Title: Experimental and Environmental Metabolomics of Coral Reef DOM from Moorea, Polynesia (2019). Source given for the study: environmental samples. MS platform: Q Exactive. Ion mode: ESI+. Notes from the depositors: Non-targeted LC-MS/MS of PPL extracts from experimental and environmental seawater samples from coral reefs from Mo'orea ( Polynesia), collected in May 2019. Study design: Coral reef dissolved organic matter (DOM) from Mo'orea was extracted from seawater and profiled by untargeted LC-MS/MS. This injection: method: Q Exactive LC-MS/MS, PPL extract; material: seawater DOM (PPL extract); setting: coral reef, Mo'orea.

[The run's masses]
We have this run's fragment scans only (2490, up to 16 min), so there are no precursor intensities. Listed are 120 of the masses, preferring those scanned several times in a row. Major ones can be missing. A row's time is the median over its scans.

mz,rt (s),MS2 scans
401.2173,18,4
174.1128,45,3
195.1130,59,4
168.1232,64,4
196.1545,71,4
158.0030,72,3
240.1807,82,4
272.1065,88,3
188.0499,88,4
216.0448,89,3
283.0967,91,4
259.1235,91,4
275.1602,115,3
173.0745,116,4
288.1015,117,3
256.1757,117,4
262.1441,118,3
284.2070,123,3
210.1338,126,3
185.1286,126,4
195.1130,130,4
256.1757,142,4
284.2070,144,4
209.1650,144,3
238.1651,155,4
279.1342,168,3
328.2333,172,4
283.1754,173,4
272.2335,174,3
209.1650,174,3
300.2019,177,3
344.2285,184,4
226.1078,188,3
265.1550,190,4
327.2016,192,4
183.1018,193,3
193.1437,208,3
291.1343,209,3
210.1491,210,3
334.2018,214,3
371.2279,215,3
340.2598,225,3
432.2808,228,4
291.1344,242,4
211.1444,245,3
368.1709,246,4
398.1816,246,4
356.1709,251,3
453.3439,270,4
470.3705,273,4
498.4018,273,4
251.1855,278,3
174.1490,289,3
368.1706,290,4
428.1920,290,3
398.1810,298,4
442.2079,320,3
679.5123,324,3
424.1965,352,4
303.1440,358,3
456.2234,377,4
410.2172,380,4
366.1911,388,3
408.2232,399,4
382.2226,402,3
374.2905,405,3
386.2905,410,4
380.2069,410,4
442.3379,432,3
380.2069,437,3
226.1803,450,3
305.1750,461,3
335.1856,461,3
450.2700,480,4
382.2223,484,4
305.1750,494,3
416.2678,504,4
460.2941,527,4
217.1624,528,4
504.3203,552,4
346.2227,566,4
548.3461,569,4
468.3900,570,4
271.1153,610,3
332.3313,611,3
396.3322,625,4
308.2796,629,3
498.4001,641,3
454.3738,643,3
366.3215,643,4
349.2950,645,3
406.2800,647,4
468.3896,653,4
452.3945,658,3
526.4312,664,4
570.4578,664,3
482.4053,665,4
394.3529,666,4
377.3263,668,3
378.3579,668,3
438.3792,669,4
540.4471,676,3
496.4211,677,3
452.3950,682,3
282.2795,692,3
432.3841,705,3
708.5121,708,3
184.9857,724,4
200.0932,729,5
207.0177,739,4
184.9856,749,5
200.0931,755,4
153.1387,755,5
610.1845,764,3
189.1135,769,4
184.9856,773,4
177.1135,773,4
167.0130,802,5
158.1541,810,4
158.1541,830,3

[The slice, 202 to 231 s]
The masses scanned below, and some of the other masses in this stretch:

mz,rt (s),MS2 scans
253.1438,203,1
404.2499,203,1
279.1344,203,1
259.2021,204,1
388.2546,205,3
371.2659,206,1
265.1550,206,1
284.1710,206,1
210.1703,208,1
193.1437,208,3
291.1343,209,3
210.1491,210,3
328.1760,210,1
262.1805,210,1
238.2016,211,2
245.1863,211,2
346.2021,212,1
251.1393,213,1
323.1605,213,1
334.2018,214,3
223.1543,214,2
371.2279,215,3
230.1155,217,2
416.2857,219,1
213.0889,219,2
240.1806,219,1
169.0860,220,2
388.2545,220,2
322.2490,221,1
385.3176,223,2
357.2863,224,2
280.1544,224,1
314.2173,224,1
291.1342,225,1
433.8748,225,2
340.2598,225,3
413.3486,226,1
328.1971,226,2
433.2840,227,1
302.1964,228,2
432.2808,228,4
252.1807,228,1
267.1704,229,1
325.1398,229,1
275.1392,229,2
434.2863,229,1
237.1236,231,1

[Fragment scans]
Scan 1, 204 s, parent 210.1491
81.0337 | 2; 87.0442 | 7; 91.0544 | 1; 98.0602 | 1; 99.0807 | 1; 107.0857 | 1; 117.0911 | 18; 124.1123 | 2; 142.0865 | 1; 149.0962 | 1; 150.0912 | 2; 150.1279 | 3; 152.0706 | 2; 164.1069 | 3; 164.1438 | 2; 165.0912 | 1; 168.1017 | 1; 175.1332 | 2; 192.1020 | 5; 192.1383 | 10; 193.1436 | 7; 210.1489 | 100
Composition C12H20NO2+; not identified further. Estimated probability 0.99.
Annotated peaks: m/z 81.0337 C5H5O+; m/z 87.0442 C4H7O2+; m/z 91.0544 C7H7+; m/z 98.0602 C5H8NO+; m/z 99.0807 C6H11O+; m/z 107.0857 C8H11+; m/z 117.0911 C6H13O2+ (loss of C6H7N); m/z 124.1123 C8H14N+ (loss of C4H6O2); m/z 142.0865 C7H12NO2+ (loss of C5H8); m/z 149.0962 C10H13O+ (loss of C2H7NO); m/z 150.0912 C9H12NO+ (loss of C3H8O); m/z 150.1279 C10H16N+ (loss of C2H4O2); m/z 152.0706 C8H10NO2+ (loss of C4H10); m/z 164.1069 C10H14NO+ (loss of C2H6O); m/z 164.1438 C11H18N+ (loss of CH2O2); m/z 165.0912 C10H13O2+ (loss of C2H7N); m/z 168.1017 C9H14NO2+ (loss of C3H6); m/z 192.1383 C12H18NO+ (loss of H2O); m/z 210.1489 C12H20NO2+ precursor

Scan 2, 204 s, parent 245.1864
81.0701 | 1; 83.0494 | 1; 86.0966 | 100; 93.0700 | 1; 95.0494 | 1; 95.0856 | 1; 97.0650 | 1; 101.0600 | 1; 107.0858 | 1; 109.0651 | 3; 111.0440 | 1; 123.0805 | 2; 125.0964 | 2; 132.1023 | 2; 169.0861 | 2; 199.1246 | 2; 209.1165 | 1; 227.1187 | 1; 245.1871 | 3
Ion C12H25N2O3+, likely [M+H]+ of C12H24N2O3; structure open. Estimated probability 0.98.
Chance of each structure for C12H24N2O3 [M+H]+: Isoleucylisoleucine, CCC(C)C(N)C(=O)NC(C(=O)O)C(C)CC: 0.06; Leucylleucine, CC(C)CC(N)C(=O)NC(CC(C)C)C(=O)O: 0.05; H-Leu-Ile-OH, CCC(C)C(NC(=O)C(N)CC(C)C)C(=O)O: 0.05; H-Ile-Leu-OH, CCC(C)C(N)C(=O)NC(CC(C)C)C(=O)O: 0.04; something else: 0.80
Annotated peaks: m/z 86.0966 C5H12N+; m/z 245.1871 C12H25N2O3+ precursor

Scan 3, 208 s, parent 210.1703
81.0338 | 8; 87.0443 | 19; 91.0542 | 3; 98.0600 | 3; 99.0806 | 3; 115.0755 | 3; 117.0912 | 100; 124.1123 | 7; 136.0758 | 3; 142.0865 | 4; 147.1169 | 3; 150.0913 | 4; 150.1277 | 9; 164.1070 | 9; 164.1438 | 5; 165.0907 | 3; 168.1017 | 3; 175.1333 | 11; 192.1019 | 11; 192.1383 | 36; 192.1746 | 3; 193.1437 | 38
Ion C9H24NO4+, likely [M+NH4]+ of C9H20O4; structure open. Estimated probability 0.93.
Annotated peaks: m/z 81.0338 C5H5O+; m/z 87.0443 C4H7O2+; m/z 117.0912 C6H13O2+; m/z 175.1333 C9H19O3+ (loss of H2O + NH3); m/z 193.1437 C9H21O4+ (loss of NH3)

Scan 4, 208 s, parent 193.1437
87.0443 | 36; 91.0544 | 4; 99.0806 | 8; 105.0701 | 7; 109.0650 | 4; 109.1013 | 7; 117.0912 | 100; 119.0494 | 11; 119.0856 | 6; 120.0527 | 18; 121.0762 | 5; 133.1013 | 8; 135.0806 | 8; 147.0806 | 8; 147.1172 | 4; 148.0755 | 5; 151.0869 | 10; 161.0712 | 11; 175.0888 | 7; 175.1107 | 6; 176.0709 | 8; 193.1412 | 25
Elutes with scan 3, and together they fit one molecule, C9H20O4, as [M+NH4]+ there and [M+H]+ here. So this ion is probably C9H21O4+.
Annotated peaks: m/z 87.0443 C4H7O2+; m/z 99.0806 C6H11O+; m/z 105.0701 C8H9+; m/z 109.1013 C8H13+; m/z 117.0912 C6H13O2+ (loss of C3H8O2)

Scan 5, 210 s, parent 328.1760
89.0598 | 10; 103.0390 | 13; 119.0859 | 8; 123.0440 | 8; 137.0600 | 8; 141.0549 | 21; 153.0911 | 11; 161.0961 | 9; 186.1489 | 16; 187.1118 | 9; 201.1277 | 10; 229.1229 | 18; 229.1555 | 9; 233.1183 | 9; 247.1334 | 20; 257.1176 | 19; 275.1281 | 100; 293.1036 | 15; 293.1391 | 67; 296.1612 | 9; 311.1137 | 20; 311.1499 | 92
Ion C16H26NO6+, likely [M+NH4]+ of C16H22O6; structure open. Estimated probability 0.98.
Annotated peaks: m/z 89.0598 C4H9O2+; m/z 103.0390 C4H7O3+; m/z 119.0859 C9H11+; m/z 123.0440 C7H7O2+; m/z 137.0600 C8H9O2+; m/z 141.0549 C7H9O3+; m/z 153.0911 C9H13O2+; m/z 161.0961 C11H13O+; m/z 186.1489 C10H20NO2+; m/z 187.1118 C13H15O+; m/z 201.1277 C14H17O+; m/z 229.1229 C15H17O2+; m/z 233.1183 C14H17O3+; m/z 247.1334 C15H19O3+; m/z 257.1176 C16H17O3+; m/z 275.1281 C16H19O4+ (loss of 2 H2O + NH3); m/z 293.1391 C16H21O5+ (loss of H2O + NH3); m/z 311.1499 C16H23O6+ (loss of NH3)

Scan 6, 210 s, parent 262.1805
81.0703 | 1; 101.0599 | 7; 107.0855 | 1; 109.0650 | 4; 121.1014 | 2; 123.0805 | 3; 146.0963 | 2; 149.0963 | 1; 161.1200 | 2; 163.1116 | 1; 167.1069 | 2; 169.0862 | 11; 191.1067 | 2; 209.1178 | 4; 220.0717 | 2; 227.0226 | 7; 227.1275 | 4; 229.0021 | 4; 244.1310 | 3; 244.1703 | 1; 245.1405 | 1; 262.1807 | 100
Ion formula probably C16H24NO2+.

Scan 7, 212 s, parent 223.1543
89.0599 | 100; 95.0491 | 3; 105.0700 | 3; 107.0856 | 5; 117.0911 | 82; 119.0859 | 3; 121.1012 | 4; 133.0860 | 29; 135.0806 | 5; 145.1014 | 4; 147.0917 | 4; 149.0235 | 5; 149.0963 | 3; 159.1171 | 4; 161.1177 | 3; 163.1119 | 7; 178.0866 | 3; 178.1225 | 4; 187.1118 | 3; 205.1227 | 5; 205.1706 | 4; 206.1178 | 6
[M+H]+ of C10H22O5; best candidate, uncertain: 3,6,9,12-Tetraoxatetradecan-1-ol, CCOCCOCCOCCOCCO. Estimated probability 0.57. Class: Organooxygen compounds.
Chance of each structure for C10H22O5 [M+H]+: 3,6,9,12-Tetraoxatetradecan-1-ol, CCOCCOCCOCCOCCO: 0.57; something else: 0.43
Annotated peaks: m/z 89.0599 C4H9O2+; m/z 107.0856 C8H11+; m/z 117.0911 C6H13O2+; m/z 121.1012 C9H13+; m/z 133.0860 C6H13O3+ (loss of C4H10O2); m/z 135.0806 C9H11O+

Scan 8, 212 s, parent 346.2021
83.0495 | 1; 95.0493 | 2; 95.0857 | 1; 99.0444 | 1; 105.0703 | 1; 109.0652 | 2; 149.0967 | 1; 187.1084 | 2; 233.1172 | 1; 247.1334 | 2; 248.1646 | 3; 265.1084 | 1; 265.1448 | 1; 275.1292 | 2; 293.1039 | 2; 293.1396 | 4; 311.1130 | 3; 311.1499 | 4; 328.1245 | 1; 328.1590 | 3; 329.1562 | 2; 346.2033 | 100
Ion formula probably C20H28NO4+. Estimated probability 0.51.
Annotated peaks: m/z 83.0495 C5H7O+; m/z 95.0493 C6H7O+; m/z 95.0857 C7H11+; m/z 99.0444 C5H7O2+; m/z 105.0703 C8H9+; m/z 109.0652 C7H9O+; m/z 149.0967 C10H13O+; m/z 233.1172 C14H17O3+; m/z 247.1334 C15H19O3+ (loss of C5H9NO); m/z 248.1646 C15H22NO2+ (loss of C5H6O2); m/z 346.2033 C20H28NO4+ precursor

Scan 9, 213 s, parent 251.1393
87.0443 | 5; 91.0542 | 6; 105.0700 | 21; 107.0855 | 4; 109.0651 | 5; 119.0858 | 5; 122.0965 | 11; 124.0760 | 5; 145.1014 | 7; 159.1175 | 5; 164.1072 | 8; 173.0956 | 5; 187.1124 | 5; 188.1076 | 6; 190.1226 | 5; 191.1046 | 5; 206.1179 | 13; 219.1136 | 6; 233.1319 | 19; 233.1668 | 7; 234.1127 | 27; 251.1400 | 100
Composition C13H19N2O3+; not identified further. Estimated probability 1.00.
Annotated peaks: m/z 87.0443 C4H7O2+; m/z 91.0542 C7H7+; m/z 105.0700 C8H9+; m/z 107.0855 C8H11+; m/z 109.0651 C7H9O+; m/z 119.0858 C9H11+; m/z 122.0965 C8H12N+; m/z 124.0760 C7H10NO+; m/z 145.1014 C11H13+; m/z 159.1175 C12H15+ (loss of CH4N2O3); m/z 164.1072 C10H14NO+ (loss of C3H5NO2); m/z 173.0956 C12H13O+ (loss of CH6N2O2); m/z 188.1076 C12H14NO+ (loss of CH5NO2); m/z 190.1226 C12H16NO+ (loss of CH3NO2); m/z 206.1179 C12H16NO2+ (loss of CH3NO); m/z 219.1136 C12H15N2O2+ (loss of CH4O); m/z 234.1127 C13H16NO3+ (loss of NH3); m/z 251.1400 C13H19N2O3+ precursor

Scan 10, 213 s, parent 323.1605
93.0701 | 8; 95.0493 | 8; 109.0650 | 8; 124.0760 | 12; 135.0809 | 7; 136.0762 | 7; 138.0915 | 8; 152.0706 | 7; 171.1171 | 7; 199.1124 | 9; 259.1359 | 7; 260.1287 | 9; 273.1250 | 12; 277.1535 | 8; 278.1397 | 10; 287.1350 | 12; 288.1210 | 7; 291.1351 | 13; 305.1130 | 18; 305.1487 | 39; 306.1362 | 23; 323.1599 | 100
Ion C16H23N2O5+, likely [M+H]+ of C16H22N2O5; structure open. Estimated probability 0.73.
Annotated peaks: m/z 93.0701 C7H9+; m/z 95.0493 C6H7O+; m/z 109.0650 C7H9O+; m/z 124.0760 C7H10NO+; m/z 135.0809 C9H11O+; m/z 136.0762 C8H10NO+; m/z 138.0915 C8H12NO+; m/z 152.0706 C8H10NO2+; m/z 171.1171 C13H15+; m/z 199.1124 C14H15O+; m/z 260.1287 C15H18NO3+ (loss of CH5NO2); m/z 278.1397 C15H20NO4+ (loss of CH3NO); m/z 291.1351 C15H19N2O4+ (loss of CH4O); m/z 323.1599 C16H23N2O5+ precursor

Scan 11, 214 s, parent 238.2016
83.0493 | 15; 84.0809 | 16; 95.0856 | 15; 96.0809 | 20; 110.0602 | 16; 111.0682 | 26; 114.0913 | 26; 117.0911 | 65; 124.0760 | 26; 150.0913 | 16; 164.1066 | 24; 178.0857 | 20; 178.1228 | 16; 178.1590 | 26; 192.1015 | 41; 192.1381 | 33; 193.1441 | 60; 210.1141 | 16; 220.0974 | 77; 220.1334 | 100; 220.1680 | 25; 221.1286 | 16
Ion formula probably C11H28NO4+. This scan alone may not settle the call.

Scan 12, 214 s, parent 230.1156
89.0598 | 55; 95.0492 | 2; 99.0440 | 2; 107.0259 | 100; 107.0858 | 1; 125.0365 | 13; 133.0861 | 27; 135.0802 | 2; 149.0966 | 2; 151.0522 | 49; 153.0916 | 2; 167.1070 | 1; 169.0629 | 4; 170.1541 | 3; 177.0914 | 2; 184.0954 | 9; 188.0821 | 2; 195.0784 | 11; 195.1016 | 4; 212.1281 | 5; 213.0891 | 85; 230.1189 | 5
Likely 2-[2-[2-(2-chloroethoxy)ethoxy]ethoxy]ethanol, OCCOCCOCCOCCCl (C8H17ClO4, [M+NH4]+). Estimated probability 0.72.
Chance of each structure for C8H17ClO4 [M+NH4]+: 2-[2-[2-(2-chloroethoxy)ethoxy]ethoxy]ethanol, OCCOCCOCCOCCCl: 0.72; something else: 0.28
Annotated peaks: m/z 89.0598 C4H9O2+ from *CCOCCO; m/z 107.0259 C4H8ClO+ from *CCOCCCl; m/z 125.0365 C4H10ClO2+ from *OCCOCCCl; m/z 133.0861 C6H13O3+ from *CCOCCOCCO; m/z 151.0522 C6H12ClO2+ from *CCOCCOCCCl; m/z 169.0629 C6H14ClO3+ from *OCCOCCOCCCl; m/z 195.0784 C8H16ClO3+ (loss of H2O + NH3); m/z 213.0891 C8H18ClO4+ (loss of NH3)

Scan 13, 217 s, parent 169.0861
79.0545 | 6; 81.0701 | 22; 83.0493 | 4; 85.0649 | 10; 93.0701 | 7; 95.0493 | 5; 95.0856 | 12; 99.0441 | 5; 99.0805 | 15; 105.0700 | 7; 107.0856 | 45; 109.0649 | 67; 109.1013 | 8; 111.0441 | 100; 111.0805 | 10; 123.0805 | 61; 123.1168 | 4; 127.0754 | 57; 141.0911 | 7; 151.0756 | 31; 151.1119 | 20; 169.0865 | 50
Composition C9H13O3+; not identified further. Possibly formed in the source. Estimated probability 1.00.
Annotated peaks: m/z 79.0545 C6H7+ (loss of C3H6O3); m/z 81.0701 C6H9+ (loss of C3H4O3); m/z 83.0493 C5H7O+ (loss of C4H6O2); m/z 85.0649 C5H9O+ (loss of C4H4O2); m/z 93.0701 C7H9+ (loss of C2H4O3); m/z 95.0493 C6H7O+ (loss of C3H6O2); m/z 95.0856 C7H11+ (loss of C2H2O3); m/z 99.0441 C5H7O2+ (loss of C4H6O); m/z 99.0805 C6H11O+ (loss of C3H2O2); m/z 105.0700 C8H9+ (loss of CH2O2 + H2O); m/z 107.0856 C8H11+ (loss of CH2O3); m/z 109.0649 C7H9O+ (loss of C2H4O2); m/z 111.0441 C6H7O2+ (loss of C3H6O); m/z 111.0805 C7H11O+ (loss of C2H2O2); m/z 123.0805 C8H11O+ (loss of CH2O2); m/z 127.0754 C7H11O2+ (loss of C2H2O); m/z 141.0911 C8H13O2+ (loss of CO); m/z 151.0756 C9H11O2+ (loss of H2O); m/z 169.0865 C9H13O3+ precursor

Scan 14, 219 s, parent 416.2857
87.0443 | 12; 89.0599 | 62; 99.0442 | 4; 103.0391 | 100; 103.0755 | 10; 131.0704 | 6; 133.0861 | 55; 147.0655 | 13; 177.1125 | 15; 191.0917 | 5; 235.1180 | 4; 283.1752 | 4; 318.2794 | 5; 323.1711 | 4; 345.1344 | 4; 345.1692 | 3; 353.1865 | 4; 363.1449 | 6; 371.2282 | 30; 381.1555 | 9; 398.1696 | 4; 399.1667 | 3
Ion C18H42NO9+, likely [M+NH4]+ of C18H38O9; structure open. Estimated probability 0.89.
Annotated peaks: m/z 87.0443 C4H7O2+; m/z 89.0599 C4H9O2+; m/z 103.0391 C4H7O3+; m/z 103.0755 C5H11O2+; m/z 131.0704 C6H11O3+; m/z 133.0861 C6H13O3+; m/z 147.0655 C6H11O4+; m/z 177.1125 C8H17O4+; m/z 191.0917 C8H15O5+; m/z 283.1752 C12H27O7+; m/z 371.2282 C16H35O9+ (loss of C2H7N)

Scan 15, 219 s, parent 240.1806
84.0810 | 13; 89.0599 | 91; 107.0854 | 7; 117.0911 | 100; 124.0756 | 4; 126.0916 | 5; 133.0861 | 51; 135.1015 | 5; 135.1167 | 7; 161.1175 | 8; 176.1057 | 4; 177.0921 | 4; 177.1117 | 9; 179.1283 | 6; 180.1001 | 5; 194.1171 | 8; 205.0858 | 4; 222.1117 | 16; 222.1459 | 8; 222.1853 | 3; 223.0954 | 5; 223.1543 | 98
Elutes with scan 7, and together they fit one molecule, C10H22O5, as [M+H]+ there and [M+NH4]+ here. [M+NH4]+ of C10H22O5; best candidate, uncertain: 3,6,9,12-Tetraoxatetradecan-1-ol, CCOCCOCCOCCOCCO. Estimated probability 0.66. Class: Organooxygen compounds.
Chance of each structure for C10H22O5 [M+NH4]+: 3,6,9,12-Tetraoxatetradecan-1-ol, CCOCCOCCOCCOCCO: 0.66; something else: 0.34
Annotated peaks: m/z 89.0599 C4H9O2+; m/z 107.0854 C8H11+; m/z 117.0911 C6H13O2+; m/z 135.1015 C6H15O3+; m/z 161.1175 C8H17O3+; m/z 177.1117 C8H17O4+; m/z 179.1283 C8H19O4+ (loss of C2H7NO); m/z 223.1543 C10H23O5+ (loss of NH3)

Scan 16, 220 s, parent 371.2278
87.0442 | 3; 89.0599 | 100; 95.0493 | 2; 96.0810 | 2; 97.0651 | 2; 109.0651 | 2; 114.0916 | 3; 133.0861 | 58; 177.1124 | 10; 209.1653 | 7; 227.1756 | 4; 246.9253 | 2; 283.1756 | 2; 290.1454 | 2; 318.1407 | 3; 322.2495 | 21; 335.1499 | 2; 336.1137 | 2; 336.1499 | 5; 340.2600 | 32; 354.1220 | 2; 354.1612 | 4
[M+H]+ of C16H34O9; probably Octaethylene glycol, OCCOCCOCCOCCOCCOCCOCCOCCO or a near isomer. Estimated probability 0.75.
Chance of each structure for C16H34O9 [M+H]+: Octaethylene glycol, OCCOCCOCCOCCOCCOCCOCCOCCO: 0.48; something else: 0.52
Annotated peaks: m/z 89.0599 C4H9O2+; m/z 133.0861 C6H13O3+; m/z 177.1124 C8H17O4+

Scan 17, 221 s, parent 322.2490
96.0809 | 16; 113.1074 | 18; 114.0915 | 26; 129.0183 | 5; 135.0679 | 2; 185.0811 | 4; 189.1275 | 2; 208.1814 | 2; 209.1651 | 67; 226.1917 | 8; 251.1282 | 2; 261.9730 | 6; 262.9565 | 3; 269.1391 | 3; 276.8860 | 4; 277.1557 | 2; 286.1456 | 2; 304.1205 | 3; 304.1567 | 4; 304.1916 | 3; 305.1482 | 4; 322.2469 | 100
By mass alone: 114.0915 C6H12NO+, 113.1074 C6H13N2+, 96.0809 C6H10N+. Candidate ion formulas, none certain: C18H32N3O2+ 0.49.

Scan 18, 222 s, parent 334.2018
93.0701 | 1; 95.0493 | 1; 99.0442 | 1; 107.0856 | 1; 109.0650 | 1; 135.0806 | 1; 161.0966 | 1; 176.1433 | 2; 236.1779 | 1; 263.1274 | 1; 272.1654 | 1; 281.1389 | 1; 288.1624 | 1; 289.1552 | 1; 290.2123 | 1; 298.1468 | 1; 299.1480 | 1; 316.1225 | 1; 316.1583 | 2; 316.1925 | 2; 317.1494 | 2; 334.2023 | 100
Ion formula probably C19H28NO4+. Estimated probability 0.79.
Annotated peaks: m/z 93.0701 C7H9+; m/z 95.0493 C6H7O+; m/z 99.0442 C5H7O2+; m/z 107.0856 C8H11+; m/z 109.0650 C7H9O+; m/z 135.0806 C9H11O+; m/z 161.0966 C11H13O+; m/z 176.1433 C12H18N+; m/z 236.1779 C15H24O2+•; m/z 263.1274 C15H19O4+ (loss of C4H9N); m/z 272.1654 C17H22NO2+ (loss of C2H6O2); m/z 290.2123 C18H28NO2+ (loss of CO2); m/z 334.2023 C19H28NO4+ precursor

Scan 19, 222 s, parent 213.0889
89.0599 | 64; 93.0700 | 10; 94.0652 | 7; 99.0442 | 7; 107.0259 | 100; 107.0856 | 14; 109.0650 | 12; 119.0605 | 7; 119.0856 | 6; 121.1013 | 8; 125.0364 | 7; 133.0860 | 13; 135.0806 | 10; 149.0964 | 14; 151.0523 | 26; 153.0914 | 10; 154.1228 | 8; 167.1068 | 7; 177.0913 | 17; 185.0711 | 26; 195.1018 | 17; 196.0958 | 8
Appears at about the same time as scan 12, and together they fit one molecule, C8H17ClO4, as [M+NH4]+ there and [M+H]+ here. [M+H]+ of C8H17ClO4; best candidate, uncertain: 2-[2-[2-(2-chloroethoxy)ethoxy]ethoxy]ethanol, OCCOCCOCCOCCCl. Estimated probability 0.52. Class: Organooxygen compounds.
Chance of each structure for C8H17ClO4 [M+H]+: 2-[2-[2-(2-chloroethoxy)ethoxy]ethoxy]ethanol, OCCOCCOCCOCCCl: 0.52; something else: 0.48
Annotated peaks: m/z 89.0599 C4H9O2+; m/z 93.0700 C7H9+; m/z 99.0442 C5H7O2+; m/z 107.0259 C4H8ClO+; m/z 107.0856 C8H11+; m/z 109.0650 C7H9O+; m/z 125.0364 C4H10ClO2+ (loss of C4H8O2); m/z 133.0860 C6H13O3+ (loss of C2H5ClO); m/z 151.0523 C6H12ClO2+ (loss of C2H6O2)

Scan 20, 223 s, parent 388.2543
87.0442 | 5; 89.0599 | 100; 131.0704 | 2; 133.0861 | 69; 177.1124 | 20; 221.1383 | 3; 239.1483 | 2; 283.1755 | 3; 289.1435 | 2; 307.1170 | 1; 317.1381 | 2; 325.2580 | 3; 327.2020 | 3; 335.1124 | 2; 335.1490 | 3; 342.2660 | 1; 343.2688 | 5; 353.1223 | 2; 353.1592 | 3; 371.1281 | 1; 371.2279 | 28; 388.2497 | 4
Likely Octaethylene glycol, OCCOCCOCCOCCOCCOCCOCCOCCO (C16H34O9, [M+NH4]+). Estimated probability 0.90.
Chance of each structure for C16H34O9 [M+NH4]+: Octaethylene glycol, OCCOCCOCCOCCOCCOCCOCCOCCO: 0.90; something else: 0.10
Annotated peaks: m/z 87.0442 C4H7O2+; m/z 89.0599 C4H9O2+ from *CCOCCO; m/z 133.0861 C6H13O3+ from *CCOCCOCCO; m/z 177.1124 C8H17O4+ from *CCOCCOCCOCCO; m/z 371.2279 C16H35O9+ (loss of NH3)

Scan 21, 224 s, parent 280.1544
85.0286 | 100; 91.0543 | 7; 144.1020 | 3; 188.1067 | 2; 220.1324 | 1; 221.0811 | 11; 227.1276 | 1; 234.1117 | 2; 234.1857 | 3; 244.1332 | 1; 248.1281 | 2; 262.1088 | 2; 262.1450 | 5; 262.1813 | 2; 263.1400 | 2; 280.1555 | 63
Composition C15H22NO4+; not identified further. Estimated probability 1.00.
Annotated peaks: m/z 85.0286 C4H5O2+; m/z 91.0543 C7H7+; m/z 221.0811 C12H13O4+ (loss of C3H9N); m/z 262.1450 C15H20NO3+ (loss of H2O); m/z 280.1555 C15H22NO4+ precursor

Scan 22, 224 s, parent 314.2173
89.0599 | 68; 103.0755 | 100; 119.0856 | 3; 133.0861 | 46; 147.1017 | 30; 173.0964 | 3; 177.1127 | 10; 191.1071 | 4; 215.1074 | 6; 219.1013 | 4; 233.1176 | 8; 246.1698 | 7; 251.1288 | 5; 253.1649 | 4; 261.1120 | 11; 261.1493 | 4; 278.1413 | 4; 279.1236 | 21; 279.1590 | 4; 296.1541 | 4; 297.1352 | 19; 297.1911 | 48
Ion C13H32NO7+, likely [M+NH4]+ of C13H28O7; structure open. Estimated probability 0.97.
Chance of each structure for C13H28O7 [M+NH4]+: hexaethylene glycol monomethyl ether, COCCOCCOCCOCCOCCOCCO: 0.46; something else: 0.54
Annotated peaks: m/z 89.0599 C4H9O2+; m/z 103.0755 C5H11O2+; m/z 133.0861 C6H13O3+; m/z 147.1017 C7H15O3+; m/z 246.1698 C12H24NO4+; m/z 297.1911 C13H29O7+ (loss of NH3)

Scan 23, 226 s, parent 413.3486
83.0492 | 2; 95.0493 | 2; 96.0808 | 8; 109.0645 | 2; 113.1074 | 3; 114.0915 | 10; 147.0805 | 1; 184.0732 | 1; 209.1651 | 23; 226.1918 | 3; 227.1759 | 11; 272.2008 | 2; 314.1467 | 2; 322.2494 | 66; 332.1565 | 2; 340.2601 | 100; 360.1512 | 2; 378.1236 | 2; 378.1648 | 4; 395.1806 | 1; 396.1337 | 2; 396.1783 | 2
By mass alone: 114.0915 C6H12NO+, 96.0808 C6H10N+. Candidate ion formulas, none certain: C22H45N4O3+ 0.22.

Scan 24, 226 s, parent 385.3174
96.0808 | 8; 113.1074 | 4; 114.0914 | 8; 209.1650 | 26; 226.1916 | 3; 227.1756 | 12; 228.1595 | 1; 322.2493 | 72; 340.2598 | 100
Precursor loses C2H7N to 340.2598. Candidate ion formulas, none certain: C20H41N4O3+ 0.82. If right, neutral C20H40N4O3, [M+H]+. If C20H41N4O3+: fragments: 340.2598 C18H34N3O3+, 322.2493 C18H32N3O2+, 227.1756 C12H23N2O2+, 209.1650 C12H21N2O+, 114.0914 C6H12NO+, 96.0808 C6H10N+.

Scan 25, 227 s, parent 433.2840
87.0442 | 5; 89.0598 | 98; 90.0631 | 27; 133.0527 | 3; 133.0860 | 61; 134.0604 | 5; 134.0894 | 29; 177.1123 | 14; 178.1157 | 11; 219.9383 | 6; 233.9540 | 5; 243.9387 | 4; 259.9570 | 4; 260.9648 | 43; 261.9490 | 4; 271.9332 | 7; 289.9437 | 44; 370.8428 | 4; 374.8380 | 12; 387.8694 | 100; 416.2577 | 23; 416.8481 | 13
Ion formula probably C18H42NO10+. What was isolated is the M+1 isotope of that ion.

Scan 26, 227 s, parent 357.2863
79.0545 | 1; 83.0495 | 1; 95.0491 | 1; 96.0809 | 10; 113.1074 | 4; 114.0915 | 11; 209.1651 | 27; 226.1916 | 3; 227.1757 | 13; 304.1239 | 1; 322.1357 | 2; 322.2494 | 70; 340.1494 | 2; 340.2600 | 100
Composition C18H37N4O3+; not identified further. Estimated probability 0.93.
Chance of each structure: O=C1CCCCCNC(=O)CCCCCNC(=O)CCCCCN1 as [M+NH4]+: 0.22; NCCCCCC(=O)NCCCCCC(=O)NCCCCCC(N)=O as [M+H]+ (in silico): 0.05; something else: 0.73
Annotated peaks: m/z 96.0809 C6H10N+; m/z 113.1074 C6H13N2+; m/z 114.0915 C6H12NO+; m/z 209.1651 C12H21N2O+; m/z 227.1757 C12H23N2O2+; m/z 322.2494 C18H32N3O2+ (loss of H2O + NH3); m/z 340.2600 C18H34N3O3+ (loss of NH3)

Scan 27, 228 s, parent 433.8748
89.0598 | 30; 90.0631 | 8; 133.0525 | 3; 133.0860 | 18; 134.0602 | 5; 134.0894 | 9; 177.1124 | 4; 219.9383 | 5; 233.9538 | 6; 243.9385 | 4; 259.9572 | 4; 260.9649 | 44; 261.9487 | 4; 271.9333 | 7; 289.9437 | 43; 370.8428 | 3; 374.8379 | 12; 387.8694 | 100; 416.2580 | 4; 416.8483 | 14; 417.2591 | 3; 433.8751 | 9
Likely inorganic or metal-containing ion. Estimated probability 0.80.

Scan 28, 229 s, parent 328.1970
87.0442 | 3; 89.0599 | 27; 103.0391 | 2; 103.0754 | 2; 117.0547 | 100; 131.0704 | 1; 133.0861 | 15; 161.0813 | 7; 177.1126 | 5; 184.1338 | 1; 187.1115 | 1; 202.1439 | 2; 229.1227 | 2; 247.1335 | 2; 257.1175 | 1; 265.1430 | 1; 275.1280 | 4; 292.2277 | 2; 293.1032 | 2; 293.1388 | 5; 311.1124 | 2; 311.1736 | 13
[M+NH4]+ of C13H26O8; a weak lead is COC(=O)COCCOCCOCCOCCOCCO or something close to it. Estimated probability 0.52.
Chance of each structure for C13H26O8 [M+NH4]+: COC(=O)COCCOCCOCCOCCOCCO: 0.24; something else: 0.76
Annotated peaks: m/z 89.0599 C4H9O2+; m/z 117.0547 C5H9O3+; m/z 133.0861 C6H13O3+; m/z 161.0813 C7H13O4+; m/z 177.1126 C8H17O4+

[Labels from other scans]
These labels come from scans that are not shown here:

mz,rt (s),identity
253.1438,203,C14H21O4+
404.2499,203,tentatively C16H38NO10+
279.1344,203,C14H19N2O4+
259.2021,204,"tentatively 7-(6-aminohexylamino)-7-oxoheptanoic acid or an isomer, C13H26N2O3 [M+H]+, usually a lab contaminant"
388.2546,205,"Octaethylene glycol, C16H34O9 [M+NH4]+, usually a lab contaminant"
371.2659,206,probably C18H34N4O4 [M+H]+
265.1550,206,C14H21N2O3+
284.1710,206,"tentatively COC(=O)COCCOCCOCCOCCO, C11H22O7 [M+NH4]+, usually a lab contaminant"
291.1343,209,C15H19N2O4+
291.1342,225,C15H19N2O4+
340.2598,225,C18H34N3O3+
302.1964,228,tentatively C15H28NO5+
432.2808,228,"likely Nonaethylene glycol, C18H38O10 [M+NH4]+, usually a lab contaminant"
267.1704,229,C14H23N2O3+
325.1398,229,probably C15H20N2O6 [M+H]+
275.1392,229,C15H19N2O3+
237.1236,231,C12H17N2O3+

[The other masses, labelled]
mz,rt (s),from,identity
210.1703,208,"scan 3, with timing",probably [M+NH4]+ of the molecule that gives 193.1437 (C9H20O4)
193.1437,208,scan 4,probably C9H20O4 [M+H]+
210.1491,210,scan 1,C12H20NO2+
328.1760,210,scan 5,probably C16H22O6 [M+NH4]+
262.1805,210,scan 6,tentatively C16H24NO2+
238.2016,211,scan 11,tentatively C11H28NO4+
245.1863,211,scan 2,probably C12H24N2O3 [M+H]+
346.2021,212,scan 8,tentatively C20H28NO4+
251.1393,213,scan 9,C13H19N2O3+
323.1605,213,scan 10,probably C16H22N2O5 [M+H]+
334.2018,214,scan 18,tentatively C19H28NO4+
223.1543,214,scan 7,"tentatively 3,6,9,12-Tetraoxatetradecan-1-ol, C10H22O5 [M+H]+, usually a lab contaminant"
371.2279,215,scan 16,"likely Octaethylene glycol or an isomer, C16H34O9 [M+H]+, usually a lab contaminant"
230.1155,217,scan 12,"likely 2-[2-[2-(2-chloroethoxy)ethoxy]ethoxy]ethanol, C8H17ClO4 [M+NH4]+, usually a lab contaminant"
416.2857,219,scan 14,"probably C18H38O9 [M+NH4]+, in a PEG-type series, so probably a contaminant"
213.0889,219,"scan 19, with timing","probably [M+H]+ of the molecule that gives 230.1155 (C8H17ClO4), usually a lab contaminant"
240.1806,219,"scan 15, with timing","probably [M+NH4]+ of the molecule that gives 223.1543 (tentatively 3,6,9,12-Tetraoxatetradecan-1-ol), usually a lab contaminant"
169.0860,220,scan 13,C9H13O3+
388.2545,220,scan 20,"likely Octaethylene glycol, C16H34O9 [M+NH4]+, usually a lab contaminant"
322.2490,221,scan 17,no label
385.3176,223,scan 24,no label
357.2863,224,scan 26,C18H37N4O3+
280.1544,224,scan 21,C15H22NO4+
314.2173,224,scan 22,probably C13H28O7 [M+NH4]+
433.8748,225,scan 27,probably an inorganic or metal-containing ion
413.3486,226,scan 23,no label
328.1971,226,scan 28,"tentatively COC(=O)COCCOCCOCCOCCOCCO or an isomer, C13H26O8 [M+NH4]+, usually a lab contaminant"
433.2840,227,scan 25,perhaps an isotope peak of C18H42NO10+
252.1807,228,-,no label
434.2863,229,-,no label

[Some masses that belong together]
- At 208 s, 2 masses probably come from one molecule, C9H20O4: 193.1437 [M+H]+ and 210.1703 [M+NH4]+.
- At 214 s, 2 masses probably come from one molecule, tentatively 3,6,9,12-Tetraoxatetradecan-1-ol (C10H22O5), usually a lab contaminant: 223.1543 [M+H]+ and 240.1806 [M+NH4]+.
- At 217 s, 2 masses probably come from one molecule, likely 2-[2-[2-(2-chloroethoxy)ethoxy]ethoxy]ethanol (C8H17ClO4), usually a lab contaminant: 230.1155 [M+NH4]+ and 213.0889 [M+H]+.